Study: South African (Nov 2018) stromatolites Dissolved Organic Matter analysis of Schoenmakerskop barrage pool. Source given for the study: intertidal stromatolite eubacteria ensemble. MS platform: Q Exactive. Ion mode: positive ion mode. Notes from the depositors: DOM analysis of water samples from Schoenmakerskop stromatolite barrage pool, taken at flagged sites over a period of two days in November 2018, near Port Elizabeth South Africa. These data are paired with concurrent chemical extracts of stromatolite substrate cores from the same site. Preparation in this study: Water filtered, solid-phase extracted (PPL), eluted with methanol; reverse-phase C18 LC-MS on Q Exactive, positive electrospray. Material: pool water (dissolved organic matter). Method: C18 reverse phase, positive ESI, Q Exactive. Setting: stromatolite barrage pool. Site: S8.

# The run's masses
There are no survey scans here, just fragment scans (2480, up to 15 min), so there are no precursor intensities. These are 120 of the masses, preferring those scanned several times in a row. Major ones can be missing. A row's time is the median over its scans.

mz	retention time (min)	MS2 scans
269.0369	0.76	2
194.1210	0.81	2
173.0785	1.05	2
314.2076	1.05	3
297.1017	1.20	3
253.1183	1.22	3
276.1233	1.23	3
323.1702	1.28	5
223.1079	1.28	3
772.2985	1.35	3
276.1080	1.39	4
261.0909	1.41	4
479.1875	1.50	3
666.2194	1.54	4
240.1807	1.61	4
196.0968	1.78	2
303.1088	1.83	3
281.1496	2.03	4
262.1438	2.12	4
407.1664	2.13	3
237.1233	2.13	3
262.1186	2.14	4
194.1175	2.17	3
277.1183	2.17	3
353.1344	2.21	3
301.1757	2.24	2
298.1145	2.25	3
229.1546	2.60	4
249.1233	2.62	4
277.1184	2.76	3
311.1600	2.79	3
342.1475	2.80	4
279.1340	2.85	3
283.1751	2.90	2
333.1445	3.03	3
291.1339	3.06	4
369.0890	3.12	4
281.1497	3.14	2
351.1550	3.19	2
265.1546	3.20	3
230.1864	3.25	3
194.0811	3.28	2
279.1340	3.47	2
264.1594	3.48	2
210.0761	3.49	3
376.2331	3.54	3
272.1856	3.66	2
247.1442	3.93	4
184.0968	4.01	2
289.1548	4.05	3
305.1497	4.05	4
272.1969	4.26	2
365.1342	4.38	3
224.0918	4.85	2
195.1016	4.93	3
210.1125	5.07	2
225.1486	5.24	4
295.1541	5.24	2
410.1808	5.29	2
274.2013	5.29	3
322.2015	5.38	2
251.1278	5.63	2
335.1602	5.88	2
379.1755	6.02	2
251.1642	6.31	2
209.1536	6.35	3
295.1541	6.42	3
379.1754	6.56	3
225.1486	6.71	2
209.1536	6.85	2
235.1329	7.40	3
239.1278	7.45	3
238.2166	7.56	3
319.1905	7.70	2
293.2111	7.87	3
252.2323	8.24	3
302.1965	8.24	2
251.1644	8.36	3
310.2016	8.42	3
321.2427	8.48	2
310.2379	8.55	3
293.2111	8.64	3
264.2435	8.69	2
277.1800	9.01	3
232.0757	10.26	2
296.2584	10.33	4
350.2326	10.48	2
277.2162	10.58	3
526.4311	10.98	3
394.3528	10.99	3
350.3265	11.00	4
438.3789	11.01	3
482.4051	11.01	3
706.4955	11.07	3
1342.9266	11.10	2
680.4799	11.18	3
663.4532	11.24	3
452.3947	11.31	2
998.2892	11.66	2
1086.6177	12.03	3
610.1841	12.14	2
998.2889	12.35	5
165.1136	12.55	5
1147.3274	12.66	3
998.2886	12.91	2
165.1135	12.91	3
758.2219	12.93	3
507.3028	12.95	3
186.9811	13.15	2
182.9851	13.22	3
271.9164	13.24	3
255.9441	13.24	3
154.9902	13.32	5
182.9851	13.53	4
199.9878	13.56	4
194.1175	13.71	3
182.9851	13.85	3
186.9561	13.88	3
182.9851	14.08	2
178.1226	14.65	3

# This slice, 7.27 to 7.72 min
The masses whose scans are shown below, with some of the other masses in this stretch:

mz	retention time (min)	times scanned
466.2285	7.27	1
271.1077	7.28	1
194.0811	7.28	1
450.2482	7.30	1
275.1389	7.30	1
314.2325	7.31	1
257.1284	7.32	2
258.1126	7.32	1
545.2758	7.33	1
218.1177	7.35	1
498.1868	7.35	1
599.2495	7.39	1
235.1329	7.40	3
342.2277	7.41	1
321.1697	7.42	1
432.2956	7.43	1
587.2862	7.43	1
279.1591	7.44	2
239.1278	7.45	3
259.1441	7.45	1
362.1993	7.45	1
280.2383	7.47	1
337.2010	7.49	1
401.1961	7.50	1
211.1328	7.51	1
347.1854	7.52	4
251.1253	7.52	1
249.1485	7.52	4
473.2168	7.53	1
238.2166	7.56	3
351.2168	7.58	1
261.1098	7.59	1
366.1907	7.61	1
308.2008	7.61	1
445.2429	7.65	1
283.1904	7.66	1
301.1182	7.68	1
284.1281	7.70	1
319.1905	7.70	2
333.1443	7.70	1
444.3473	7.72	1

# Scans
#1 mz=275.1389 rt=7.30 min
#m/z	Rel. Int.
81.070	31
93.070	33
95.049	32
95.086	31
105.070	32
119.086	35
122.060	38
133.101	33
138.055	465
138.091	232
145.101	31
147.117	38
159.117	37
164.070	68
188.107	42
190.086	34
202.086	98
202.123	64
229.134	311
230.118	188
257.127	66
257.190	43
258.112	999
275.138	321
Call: C15H19N2O3+; most likely C15H18N2O3 as [M+H]+. No structure assigned. Confidence 0.81.
Assigned peaks: 138.055 C7H8NO2+ (loss of C8H11NO) | 138.091 C8H12NO+ (loss of C7H7NO2) | 164.070 C9H10NO2+ (loss of C6H9NO) | 188.107 C12H14NO+ (loss of C3H5NO2) | 202.086 C12H12NO2+ (loss of C3H7NO) | 202.123 C13H16NO+ (loss of C2H3NO2) | 229.134 C14H17N2O+ (loss of CH2O2) | 230.118 C14H16NO2+ (loss of CH3NO) | 258.112 C15H16NO3+ (loss of NH3) | 275.138 precursor

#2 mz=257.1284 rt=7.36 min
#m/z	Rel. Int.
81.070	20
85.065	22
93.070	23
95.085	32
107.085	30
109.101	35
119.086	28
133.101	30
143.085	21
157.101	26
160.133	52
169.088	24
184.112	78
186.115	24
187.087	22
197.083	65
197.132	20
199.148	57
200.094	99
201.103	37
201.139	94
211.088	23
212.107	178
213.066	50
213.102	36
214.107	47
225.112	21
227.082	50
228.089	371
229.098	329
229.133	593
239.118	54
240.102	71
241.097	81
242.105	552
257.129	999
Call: Ion formula C15H17N2O2+; adduct and structure open. Possibly formed in the source. Confidence 1.00.
Assigned peaks: 95.085 C7H11+ (loss of C8H6N2O2) | 107.085 C8H11+ (loss of C7H6N2O2) | 109.101 C8H13+ (loss of C7H4N2O2) | 119.086 C9H11+ (loss of C6H6N2O2) | 157.101 C12H13+ (loss of C3H4N2O2) | 184.112 C13H14N+ (loss of C2H3NO2) | 197.083 C13H11NO+• | 200.094 C12H12N2O+• | 201.103 C12H13N2O+ (loss of C3H4O) | 201.139 C13H17N2+ (loss of C2O2) | 212.107 C14H14NO+ (loss of CH3NO) | 213.066 C12H9N2O2+ (loss of C3H8) | 213.102 C13H13N2O+ (loss of C2H4O) | 227.082 C13H11N2O2+ (loss of C2H6) | 228.089 C13H12N2O2+• | 229.098 C13H13N2O2+ (loss of C2H4) | 229.133 C14H17N2O+ (loss of CO) | 239.118 C15H15N2O+ (loss of H2O) | 240.102 C15H14NO2+ (loss of NH3) | 241.097 C14H13N2O2+ (loss of CH4) | 242.105 C14H14N2O2+• | 257.129 precursor

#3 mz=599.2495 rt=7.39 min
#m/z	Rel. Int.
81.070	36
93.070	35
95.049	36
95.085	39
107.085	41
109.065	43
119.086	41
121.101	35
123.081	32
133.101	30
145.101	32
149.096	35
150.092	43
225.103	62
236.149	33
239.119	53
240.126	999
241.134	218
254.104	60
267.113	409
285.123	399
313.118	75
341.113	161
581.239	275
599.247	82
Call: C33H35N4O7+; most likely C33H34N4O7 as [M+H]+. No structure assigned. Confidence 0.97. Class: Tetrapyrroles and derivatives.
Ranked candidates for C33H34N4O7 [M+H]+: C=CC1=C(C)C(=Cc2[nH]c(C(=O)c3[nH]c(C=C4NC(=O)C(C)=C4CCC(=O)O)c(CCC(=O)O)c3C)c(C)c2C=C)NC1=O (5%) | C=CC1=C(C)C(=O)NC1=Cc1[nH]c(C(=O)c2[nH]c(C=C3NC(=O)C(C)=C3CCC(=O)O)c(CCC(=O)O)c2C)c(C=C)c1C (5%) | C=CC1=C(C)C(=Cc2[nH]c(C(=O)c3[nH]c(C=C4NC(=O)C(C)=C4C=C)c(C)c3CCC(=O)O)c(CCC(=O)O)c2C)NC1=O (3%) | not listed (87%)
Assigned peaks: 107.085 C8H11+ | 109.065 C7H9O+ | 119.086 C9H11+ | 150.092 C9H12NO+ | 240.126 C15H16N2O+• | 241.134 C15H17N2O+ | 267.113 C16H15N2O2+ | 285.123 C16H17N2O3+ | 313.118 C17H17N2O4+ | 341.113 C18H17N2O5+ | 581.239 C33H33N4O6+ (loss of H2O) | 599.247 precursor

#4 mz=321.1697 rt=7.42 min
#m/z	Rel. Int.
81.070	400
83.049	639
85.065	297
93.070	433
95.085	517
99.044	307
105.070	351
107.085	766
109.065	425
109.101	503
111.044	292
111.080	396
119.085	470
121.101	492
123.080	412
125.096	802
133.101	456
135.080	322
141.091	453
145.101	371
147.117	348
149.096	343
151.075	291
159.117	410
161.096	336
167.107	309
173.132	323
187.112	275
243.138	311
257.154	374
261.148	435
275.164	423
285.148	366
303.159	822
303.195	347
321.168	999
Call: C18H25O5+; most likely C18H24O5 as [M+H]+. No structure assigned. Confidence 0.86.
Assigned peaks: 81.070 C6H9+ | 83.049 C5H7O+ | 85.065 C5H9O+ | 93.070 C7H9+ | 95.085 C7H11+ | 99.044 C5H7O2+ | 105.070 C8H9+ | 107.085 C8H11+ | 109.065 C7H9O+ | 109.101 C8H13+ | 111.044 C6H7O2+ | 111.080 C7H11O+ | 119.085 C9H11+ | 123.080 C8H11O+ (loss of C10H14O4) | 125.096 C8H13O+ (loss of C10H12O4) | 135.080 C9H11O+ (loss of C9H14O4) | 141.091 C8H13O2+ (loss of C10H12O3) | 145.101 C11H13+ (loss of C7H12O5) | 147.117 C11H15+ (loss of C7H10O5) | 149.096 C10H13O+ (loss of C8H12O4) | 151.075 C9H11O2+ (loss of C9H14O3) | 159.117 C12H15+ (loss of C6H10O5) | 161.096 C11H13O+ (loss of C7H12O4) | 167.107 C10H15O2+ (loss of C8H10O3) | 173.132 C13H17+ (loss of C5H8O5) | 187.112 C13H15O+ (loss of C5H10O4) | 243.138 C16H19O2+ (loss of C2H6O3) | 257.154 C17H21O2+ (loss of CH2O2 + H2O) | 261.148 C16H21O3+ (loss of C2H4O2) | 275.164 C17H23O3+ (loss of CH2O2) | 285.148 C18H21O3+ (loss of 2 H2O) | 303.159 C18H23O4+ (loss of H2O) | 321.168 precursor

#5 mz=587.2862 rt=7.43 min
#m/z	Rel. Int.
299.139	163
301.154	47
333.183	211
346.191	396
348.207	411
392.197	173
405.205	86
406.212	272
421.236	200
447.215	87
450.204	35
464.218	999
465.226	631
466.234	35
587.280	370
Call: C33H39N4O6+; most likely C33H38N4O6 as [M+H]+. No structure assigned. Confidence 0.98. Class: Tetrapyrroles and derivatives.
Ranked candidates for C33H38N4O6 [M+H]+: C=CC1=C(C)C(Cc2[nH]c(C=c3[nH]c(=CC4=NC(=O)C(C)C4=CC)c(C)c3CCC(=O)O)c(CCC(=O)O)c2C)NC1=O (46%) | not listed (54%)
Assigned peaks: 299.139 C17H19N2O3+ | 301.154 C17H21N2O3+ | 333.183 C21H23N3O+• | 346.191 C22H24N3O+ | 348.207 C22H26N3O+ | 392.197 C23H26N3O3+ (loss of C10H13NO3) | 405.205 C26H29O4+ (loss of C7H10N4O2) | 406.212 C24H28N3O3+ (loss of C9H11NO3) | 464.218 C26H30N3O5+ (loss of C7H9NO) | 587.280 precursor

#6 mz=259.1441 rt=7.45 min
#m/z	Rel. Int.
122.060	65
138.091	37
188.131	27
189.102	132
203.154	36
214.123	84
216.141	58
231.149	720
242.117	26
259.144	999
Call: C15H19N2O2+; most likely C15H18N2O2 as [M+H]+. No structure assigned. Confidence 0.87.
Assigned peaks: 122.060 C7H8NO+ (loss of C8H11NO) | 138.091 C8H12NO+ (loss of C7H7NO) | 189.102 C11H13N2O+ (loss of C4H6O) | 203.154 C13H19N2+ (loss of C2O2) | 214.123 C14H16NO+ (loss of CH3NO) | 231.149 C14H19N2O+ (loss of CO) | 259.144 precursor

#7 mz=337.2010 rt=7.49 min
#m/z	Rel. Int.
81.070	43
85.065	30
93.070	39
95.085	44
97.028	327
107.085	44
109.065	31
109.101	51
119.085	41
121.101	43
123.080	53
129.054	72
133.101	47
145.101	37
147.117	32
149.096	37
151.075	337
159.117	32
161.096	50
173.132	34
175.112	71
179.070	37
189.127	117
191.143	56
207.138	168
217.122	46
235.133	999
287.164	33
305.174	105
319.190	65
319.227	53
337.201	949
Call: Ion formula C19H29O5+; adduct and structure open. Confidence 1.00.
Assigned peaks: 81.070 C6H9+ | 95.085 C7H11+ | 97.028 C5H5O2+ | 107.085 C8H11+ | 109.101 C8H13+ | 119.085 C9H11+ | 123.080 C8H11O+ | 129.054 C6H9O3+ | 151.075 C9H11O2+ (loss of C10H18O3) | 161.096 C11H13O+ (loss of C8H16O4) | 175.112 C12H15O+ (loss of C7H14O4) | 189.127 C13H17O+ (loss of C6H12O4) | 191.143 C13H19O+ (loss of C6H10O4) | 207.138 C13H19O2+ (loss of C6H10O3) | 217.122 C14H17O2+ (loss of C5H12O3) | 235.133 C14H19O3+ (loss of C5H10O2) | 305.174 C18H25O4+ (loss of CH4O) | 319.190 C19H27O4+ (loss of H2O) | 337.201 precursor

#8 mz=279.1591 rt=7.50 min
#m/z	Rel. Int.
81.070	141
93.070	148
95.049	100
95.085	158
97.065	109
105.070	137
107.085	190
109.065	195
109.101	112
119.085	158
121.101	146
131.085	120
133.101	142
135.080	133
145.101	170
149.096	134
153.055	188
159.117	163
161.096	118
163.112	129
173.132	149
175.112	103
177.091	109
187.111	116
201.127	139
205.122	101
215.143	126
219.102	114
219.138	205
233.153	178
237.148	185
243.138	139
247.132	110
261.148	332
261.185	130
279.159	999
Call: C16H23O4+; most likely C16H22O4 as [M+H]+. No structure assigned. Confidence 0.88.
Assigned peaks: 81.070 C6H9+ (loss of C10H14O4) | 93.070 C7H9+ (loss of C9H14O4) | 95.049 C6H7O+ (loss of C10H16O3) | 95.085 C7H11+ (loss of C9H12O4) | 97.065 C6H9O+ (loss of C10H14O3) | 105.070 C8H9+ (loss of C8H14O4) | 107.085 C8H11+ (loss of C8H12O4) | 109.065 C7H9O+ (loss of C9H14O3) | 109.101 C8H13+ (loss of C8H10O4) | 119.085 C9H11+ (loss of C7H12O4) | 131.085 C10H11+ (loss of C6H12O4) | 135.080 C9H11O+ (loss of C7H12O3) | 145.101 C11H13+ (loss of C5H10O4) | 149.096 C10H13O+ (loss of C6H10O3) | 153.055 C8H9O3+ (loss of C8H14O) | 159.117 C12H15+ (loss of C4H8O4) | 161.096 C11H13O+ (loss of C5H10O3) | 163.112 C11H15O+ (loss of C5H8O3) | 173.132 C13H17+ (loss of C3H6O4) | 175.112 C12H15O+ (loss of C4H8O3) | 177.091 C11H13O2+ (loss of C5H10O2) | 187.111 C13H15O+ (loss of C3H8O3) | 201.127 C14H17O+ (loss of C2H6O3) | 205.122 C13H17O2+ (loss of C3H6O2) | 215.143 C15H19O+ (loss of CH2O2 + H2O) | 219.102 C13H15O3+ (loss of C3H8O) | 219.138 C14H19O2+ (loss of C2H4O2) | 233.153 C15H21O2+ (loss of CH2O2) | 237.148 C14H21O3+ (loss of C2H2O) | 243.138 C16H19O2+ (loss of 2 H2O) | 247.132 C15H19O3+ (loss of CH4O) | 261.148 C16H21O3+ (loss of H2O) | 279.159 precursor

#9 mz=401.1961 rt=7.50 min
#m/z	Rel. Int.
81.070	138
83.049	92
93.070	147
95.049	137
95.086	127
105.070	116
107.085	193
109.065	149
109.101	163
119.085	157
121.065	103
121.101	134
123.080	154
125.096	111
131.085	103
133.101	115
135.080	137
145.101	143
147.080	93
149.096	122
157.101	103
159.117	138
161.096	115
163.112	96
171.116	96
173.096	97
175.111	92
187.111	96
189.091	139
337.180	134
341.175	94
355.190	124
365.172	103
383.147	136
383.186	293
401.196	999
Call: Ion formula C23H29O6+; adduct and structure open. Confidence 1.00.
Assigned peaks: 81.070 C6H9+ | 83.049 C5H7O+ | 93.070 C7H9+ | 95.049 C6H7O+ | 95.086 C7H11+ | 105.070 C8H9+ | 107.085 C8H11+ | 109.065 C7H9O+ | 109.101 C8H13+ | 119.085 C9H11+ | 121.065 C8H9O+ | 123.080 C8H11O+ | 125.096 C8H13O+ | 131.085 C10H11+ | 135.080 C9H11O+ | 145.101 C11H13+ | 147.080 C10H11O+ | 149.096 C10H13O+ | 157.101 C12H13+ | 159.117 C12H15+ | 161.096 C11H13O+ | 163.112 C11H15O+ | 171.116 C13H15+ | 173.096 C12H13O+ | 175.111 C12H15O+ | 187.111 C13H15O+ | 189.091 C12H13O2+ | 337.180 C22H25O3+ (loss of CH2O2 + H2O) | 341.175 C21H25O4+ (loss of C2H4O2) | 355.190 C22H27O4+ (loss of CH2O2) | 383.186 C23H27O5+ (loss of H2O) | 401.196 precursor

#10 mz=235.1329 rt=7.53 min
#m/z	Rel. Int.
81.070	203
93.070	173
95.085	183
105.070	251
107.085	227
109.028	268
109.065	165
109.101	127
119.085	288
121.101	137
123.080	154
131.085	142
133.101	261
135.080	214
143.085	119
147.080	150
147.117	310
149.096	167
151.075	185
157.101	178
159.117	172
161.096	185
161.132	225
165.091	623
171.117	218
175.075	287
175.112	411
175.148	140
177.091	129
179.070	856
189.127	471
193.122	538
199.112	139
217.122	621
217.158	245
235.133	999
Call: Ion formula C14H19O3+; adduct and structure open. Confidence 1.00.
Assigned peaks: 81.070 C6H9+ (loss of C8H10O3) | 93.070 C7H9+ (loss of C7H10O3) | 95.085 C7H11+ (loss of C7H8O3) | 105.070 C8H9+ (loss of C6H10O3) | 107.085 C8H11+ (loss of C6H8O3) | 109.028 C6H5O2+ (loss of C8H14O) | 109.065 C7H9O+ (loss of C7H10O2) | 109.101 C8H13+ (loss of C6H6O3) | 119.085 C9H11+ (loss of C5H8O3) | 123.080 C8H11O+ (loss of C6H8O2) | 131.085 C10H11+ (loss of C4H8O3) | 135.080 C9H11O+ (loss of C5H8O2) | 143.085 C11H11+ (loss of C3H8O3) | 147.080 C10H11O+ (loss of C4H8O2) | 147.117 C11H15+ (loss of C3H4O3) | 149.096 C10H13O+ (loss of C4H6O2) | 151.075 C9H11O2+ (loss of C5H8O) | 157.101 C12H13+ (loss of C2H6O3) | 159.117 C12H15+ (loss of C2H4O3) | 161.096 C11H13O+ (loss of C3H6O2) | 161.132 C12H17+ (loss of C2H2O3) | 165.091 C10H13O2+ (loss of C4H6O) | 171.117 C13H15+ (loss of CH2O2 + H2O) | 175.075 C11H11O2+ (loss of C3H8O) | 175.112 C12H15O+ (loss of C2H4O2) | 177.091 C11H13O2+ (loss of C3H6O) | 179.070 C10H11O3+ (loss of C4H8) | 189.127 C13H17O+ (loss of CH2O2) | 193.122 C12H17O2+ (loss of C2H2O) | 199.112 C14H15O+ (loss of 2 H2O) | 217.122 C14H17O2+ (loss of H2O) | 235.133 precursor

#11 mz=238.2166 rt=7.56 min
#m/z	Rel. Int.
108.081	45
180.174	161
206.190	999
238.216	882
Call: Ion formula C15H28NO+; adduct and structure open. Confidence 1.00.
Assigned peaks: 108.081 C7H10N+ (loss of C8H18O) | 180.174 C12H22N+ (loss of C3H6O) | 206.190 C14H24N+ (loss of CH4O) | 238.216 precursor

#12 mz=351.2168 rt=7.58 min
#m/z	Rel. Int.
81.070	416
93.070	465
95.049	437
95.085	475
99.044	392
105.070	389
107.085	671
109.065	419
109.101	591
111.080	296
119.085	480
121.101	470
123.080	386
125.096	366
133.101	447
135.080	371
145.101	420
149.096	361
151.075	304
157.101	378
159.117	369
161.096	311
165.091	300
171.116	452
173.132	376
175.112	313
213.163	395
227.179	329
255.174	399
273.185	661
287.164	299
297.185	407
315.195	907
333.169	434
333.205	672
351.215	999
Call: Ion formula C20H31O5+; adduct and structure open. Confidence 1.00.
Assigned peaks: 81.070 C6H9+ | 93.070 C7H9+ | 95.049 C6H7O+ | 95.085 C7H11+ | 99.044 C5H7O2+ | 105.070 C8H9+ | 107.085 C8H11+ | 109.065 C7H9O+ | 109.101 C8H13+ | 111.080 C7H11O+ | 119.085 C9H11+ | 123.080 C8H11O+ | 125.096 C8H13O+ | 135.080 C9H11O+ | 145.101 C11H13+ | 149.096 C10H13O+ | 151.075 C9H11O2+ | 157.101 C12H13+ (loss of C8H18O5) | 159.117 C12H15+ (loss of C8H16O5) | 161.096 C11H13O+ (loss of C9H18O4) | 165.091 C10H13O2+ (loss of C10H18O3) | 171.116 C13H15+ (loss of C7H16O5) | 173.132 C13H17+ (loss of C7H14O5) | 175.112 C12H15O+ (loss of C8H16O4) | 213.163 C16H21+ (loss of C4H10O5) | 227.179 C17H23+ (loss of C3H8O5) | 255.174 C18H23O+ | 273.185 C18H25O2+ (loss of C2H6O3) | 287.164 C18H23O3+ | 297.185 C20H25O2+ (loss of 3 H2O) | 315.195 C20H27O3+ (loss of 2 H2O) | 333.205 C20H29O4+ (loss of H2O) | 351.215 precursor

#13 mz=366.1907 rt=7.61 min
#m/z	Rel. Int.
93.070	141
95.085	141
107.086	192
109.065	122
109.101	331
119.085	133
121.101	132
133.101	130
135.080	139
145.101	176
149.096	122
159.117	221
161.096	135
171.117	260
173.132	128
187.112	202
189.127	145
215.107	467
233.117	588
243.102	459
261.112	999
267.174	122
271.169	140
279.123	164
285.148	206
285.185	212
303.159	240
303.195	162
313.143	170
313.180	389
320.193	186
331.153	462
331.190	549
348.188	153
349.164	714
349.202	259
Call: C19H28NO6+; most likely C19H24O6 as [M+NH4]+. No structure assigned. Confidence 0.96.
Assigned peaks: 93.070 C7H9+ | 95.085 C7H11+ | 107.086 C8H11+ | 109.065 C7H9O+ | 109.101 C8H13+ | 119.085 C9H11+ | 135.080 C9H11O+ | 145.101 C11H13+ | 149.096 C10H13O+ | 159.117 C12H15+ | 161.096 C11H13O+ | 171.117 C13H15+ (loss of C6H13NO6) | 173.132 C13H17+ (loss of C6H11NO6) | 187.112 C13H15O+ (loss of C6H13NO5) | 189.127 C13H17O+ (loss of C6H11NO5) | 215.107 C14H15O2+ (loss of C5H13NO4) | 233.117 C14H17O3+ (loss of C5H11NO3) | 261.112 C15H17O4+ (loss of C4H11NO2) | 271.169 C18H23O2+ (loss of CH5NO4) | 279.123 C15H19O5+ (loss of C4H9NO) | 285.148 C18H21O3+ | 303.159 C18H23O4+ (loss of CH5NO2) | 313.143 C19H21O4+ (loss of 2 H2O + NH3) | 331.153 C19H23O5+ (loss of H2O + NH3) | 349.164 C19H25O6+ (loss of NH3)

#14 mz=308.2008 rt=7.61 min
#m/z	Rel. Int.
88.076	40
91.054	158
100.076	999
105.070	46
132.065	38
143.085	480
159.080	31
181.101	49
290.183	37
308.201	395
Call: Ion formula C21H26NO+; adduct and structure open. Confidence 1.00.
Ranked candidates for C21H27NO2 [M+H-H2O]+: CCC(=O)N(C)CC(C)C(O)(Cc1ccccc1)c1ccccc1 (4%) | 3-methyl-4-morpholin-4-yl-1,2-diphenylbutan-2-ol, CC(CN1CCOCC1)C(O)(Cc1ccccc1)c1ccccc1 (3%) | Norpropoxyphene, CCC(=O)OC(Cc1ccccc1)(c1ccccc1)C(C)CNC (3%) | not listed (90%)
Assigned peaks: 88.076 C4H10NO+ | 91.054 C7H7+ | 100.076 C5H10NO+ | 105.070 C8H9+ | 143.085 C11H11+ (loss of C10H15NO) | 181.101 C14H13+ (loss of C7H13NO) | 308.201 precursor

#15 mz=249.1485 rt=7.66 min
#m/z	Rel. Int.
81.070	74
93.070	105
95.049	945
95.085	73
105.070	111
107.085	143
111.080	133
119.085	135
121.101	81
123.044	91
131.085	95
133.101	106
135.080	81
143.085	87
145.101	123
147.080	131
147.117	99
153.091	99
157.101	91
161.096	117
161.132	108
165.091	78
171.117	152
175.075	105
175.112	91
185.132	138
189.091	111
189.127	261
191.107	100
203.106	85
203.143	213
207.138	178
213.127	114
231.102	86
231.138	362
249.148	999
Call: C15H21O3+; most likely C15H20O3 as [M+H]+. No structure assigned. Confidence 0.80.
Assigned peaks: 81.070 C6H9+ (loss of C9H12O3) | 93.070 C7H9+ (loss of C8H12O3) | 95.049 C6H7O+ (loss of C9H14O2) | 95.085 C7H11+ (loss of C8H10O3) | 105.070 C8H9+ (loss of C7H12O3) | 107.085 C8H11+ (loss of C7H10O3) | 111.080 C7H11O+ (loss of C8H10O2) | 119.085 C9H11+ (loss of C6H10O3) | 123.044 C7H7O2+ (loss of C8H14O) | 131.085 C10H11+ (loss of C5H10O3) | 135.080 C9H11O+ (loss of C6H10O2) | 143.085 C11H11+ (loss of C4H10O3) | 145.101 C11H13+ (loss of C4H8O3) | 147.080 C10H11O+ (loss of C5H10O2) | 147.117 C11H15+ (loss of C4H6O3) | 153.091 C9H13O2+ (loss of C6H8O) | 157.101 C12H13+ (loss of C3H8O3) | 161.096 C11H13O+ (loss of C4H8O2) | 161.132 C12H17+ (loss of C3H4O3) | 165.091 C10H13O2+ (loss of C5H8O) | 171.117 C13H15+ (loss of C2H6O3) | 175.075 C11H11O2+ (loss of C4H10O) | 175.112 C12H15O+ (loss of C3H6O2) | 185.132 C14H17+ (loss of CH2O2 + H2O) | 189.091 C12H13O2+ (loss of C3H8O) | 189.127 C13H17O+ (loss of C2H4O2) | 191.107 C12H15O2+ (loss of C3H6O) | 203.106 C13H15O2+ (loss of C2H6O) | 203.143 C14H19O+ (loss of CH2O2) | 207.138 C13H19O2+ (loss of C2H2O) | 213.127 C15H17O+ (loss of 2 H2O) | 231.138 C15H19O2+ (loss of H2O) | 249.148 precursor

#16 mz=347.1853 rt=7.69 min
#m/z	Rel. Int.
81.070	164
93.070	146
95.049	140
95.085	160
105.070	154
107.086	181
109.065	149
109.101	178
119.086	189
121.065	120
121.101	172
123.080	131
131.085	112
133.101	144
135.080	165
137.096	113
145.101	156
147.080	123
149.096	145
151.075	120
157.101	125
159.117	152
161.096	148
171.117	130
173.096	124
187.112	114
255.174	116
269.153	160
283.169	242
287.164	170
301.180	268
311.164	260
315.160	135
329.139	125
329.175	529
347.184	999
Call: Ion formula C20H27O5+; adduct and structure open. Confidence 1.00.
Assigned peaks: 81.070 C6H9+ | 93.070 C7H9+ | 95.049 C6H7O+ | 95.085 C7H11+ | 105.070 C8H9+ | 107.086 C8H11+ | 109.065 C7H9O+ | 109.101 C8H13+ | 119.086 C9H11+ | 121.065 C8H9O+ | 123.080 C8H11O+ | 131.085 C10H11+ | 135.080 C9H11O+ | 137.096 C9H13O+ | 145.101 C11H13+ | 147.080 C10H11O+ | 149.096 C10H13O+ (loss of C10H14O4) | 151.075 C9H11O2+ (loss of C11H16O3) | 157.101 C12H13+ (loss of C8H14O5) | 159.117 C12H15+ (loss of C8H12O5) | 161.096 C11H13O+ (loss of C9H14O4) | 171.117 C13H15+ (loss of C7H12O5) | 173.096 C12H13O+ (loss of C8H14O4) | 187.112 C13H15O+ (loss of C7H12O4) | 255.174 C18H23O+ (loss of C2H4O4) | 269.153 C18H21O2+ (loss of C2H6O3) | 283.169 C19H23O2+ (loss of CH2O2 + H2O) | 287.164 C18H23O3+ (loss of C2H4O2) | 301.180 C19H25O3+ (loss of CH2O2) | 311.164 C20H23O3+ (loss of 2 H2O) | 329.175 C20H25O4+ (loss of H2O) | 347.184 precursor

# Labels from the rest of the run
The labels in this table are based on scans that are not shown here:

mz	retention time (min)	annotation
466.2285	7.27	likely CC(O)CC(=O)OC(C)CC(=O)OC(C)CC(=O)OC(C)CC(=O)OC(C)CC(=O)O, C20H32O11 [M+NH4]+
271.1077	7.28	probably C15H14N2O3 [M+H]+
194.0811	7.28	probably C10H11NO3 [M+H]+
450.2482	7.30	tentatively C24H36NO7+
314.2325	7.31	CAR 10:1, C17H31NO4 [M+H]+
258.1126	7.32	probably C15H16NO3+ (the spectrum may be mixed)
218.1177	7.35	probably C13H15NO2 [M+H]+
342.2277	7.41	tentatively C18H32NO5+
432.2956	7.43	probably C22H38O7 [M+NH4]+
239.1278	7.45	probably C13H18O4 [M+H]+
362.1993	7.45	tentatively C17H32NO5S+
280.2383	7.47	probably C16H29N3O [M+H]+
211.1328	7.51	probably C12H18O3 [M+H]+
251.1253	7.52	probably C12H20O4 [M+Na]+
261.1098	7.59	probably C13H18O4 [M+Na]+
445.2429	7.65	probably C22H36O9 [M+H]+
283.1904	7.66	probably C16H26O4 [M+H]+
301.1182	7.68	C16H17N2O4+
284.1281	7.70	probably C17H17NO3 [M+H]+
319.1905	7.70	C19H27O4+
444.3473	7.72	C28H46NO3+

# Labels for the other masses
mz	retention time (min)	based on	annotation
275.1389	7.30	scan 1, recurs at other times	probably C15H18N2O3 [M+H]+ (perhaps background, or a peak's tail)
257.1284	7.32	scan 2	C15H17N2O2+
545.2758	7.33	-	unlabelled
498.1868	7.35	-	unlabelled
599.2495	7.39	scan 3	probably C33H34N4O7 [M+H]+
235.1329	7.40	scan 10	C14H19O3+
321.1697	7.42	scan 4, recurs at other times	probably C18H24O5 [M+H]+ (perhaps background, or a peak's tail)
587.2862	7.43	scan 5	probably C33H38N4O6 [M+H]+
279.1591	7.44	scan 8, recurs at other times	probably C16H22O4 [M+H]+ (perhaps background, or a peak's tail)
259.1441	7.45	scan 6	probably C15H18N2O2 [M+H]+
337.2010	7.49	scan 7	C19H29O5+
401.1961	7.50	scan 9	C23H29O6+
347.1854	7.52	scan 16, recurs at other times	C20H27O5+ (perhaps background, or a peak's tail)
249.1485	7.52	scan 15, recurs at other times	probably C15H20O3 [M+H]+ (perhaps background, or a peak's tail)
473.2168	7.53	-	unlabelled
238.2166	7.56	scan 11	C15H28NO+
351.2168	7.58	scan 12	C20H31O5+
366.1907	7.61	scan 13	probably C19H24O6 [M+NH4]+
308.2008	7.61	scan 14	C21H26NO+
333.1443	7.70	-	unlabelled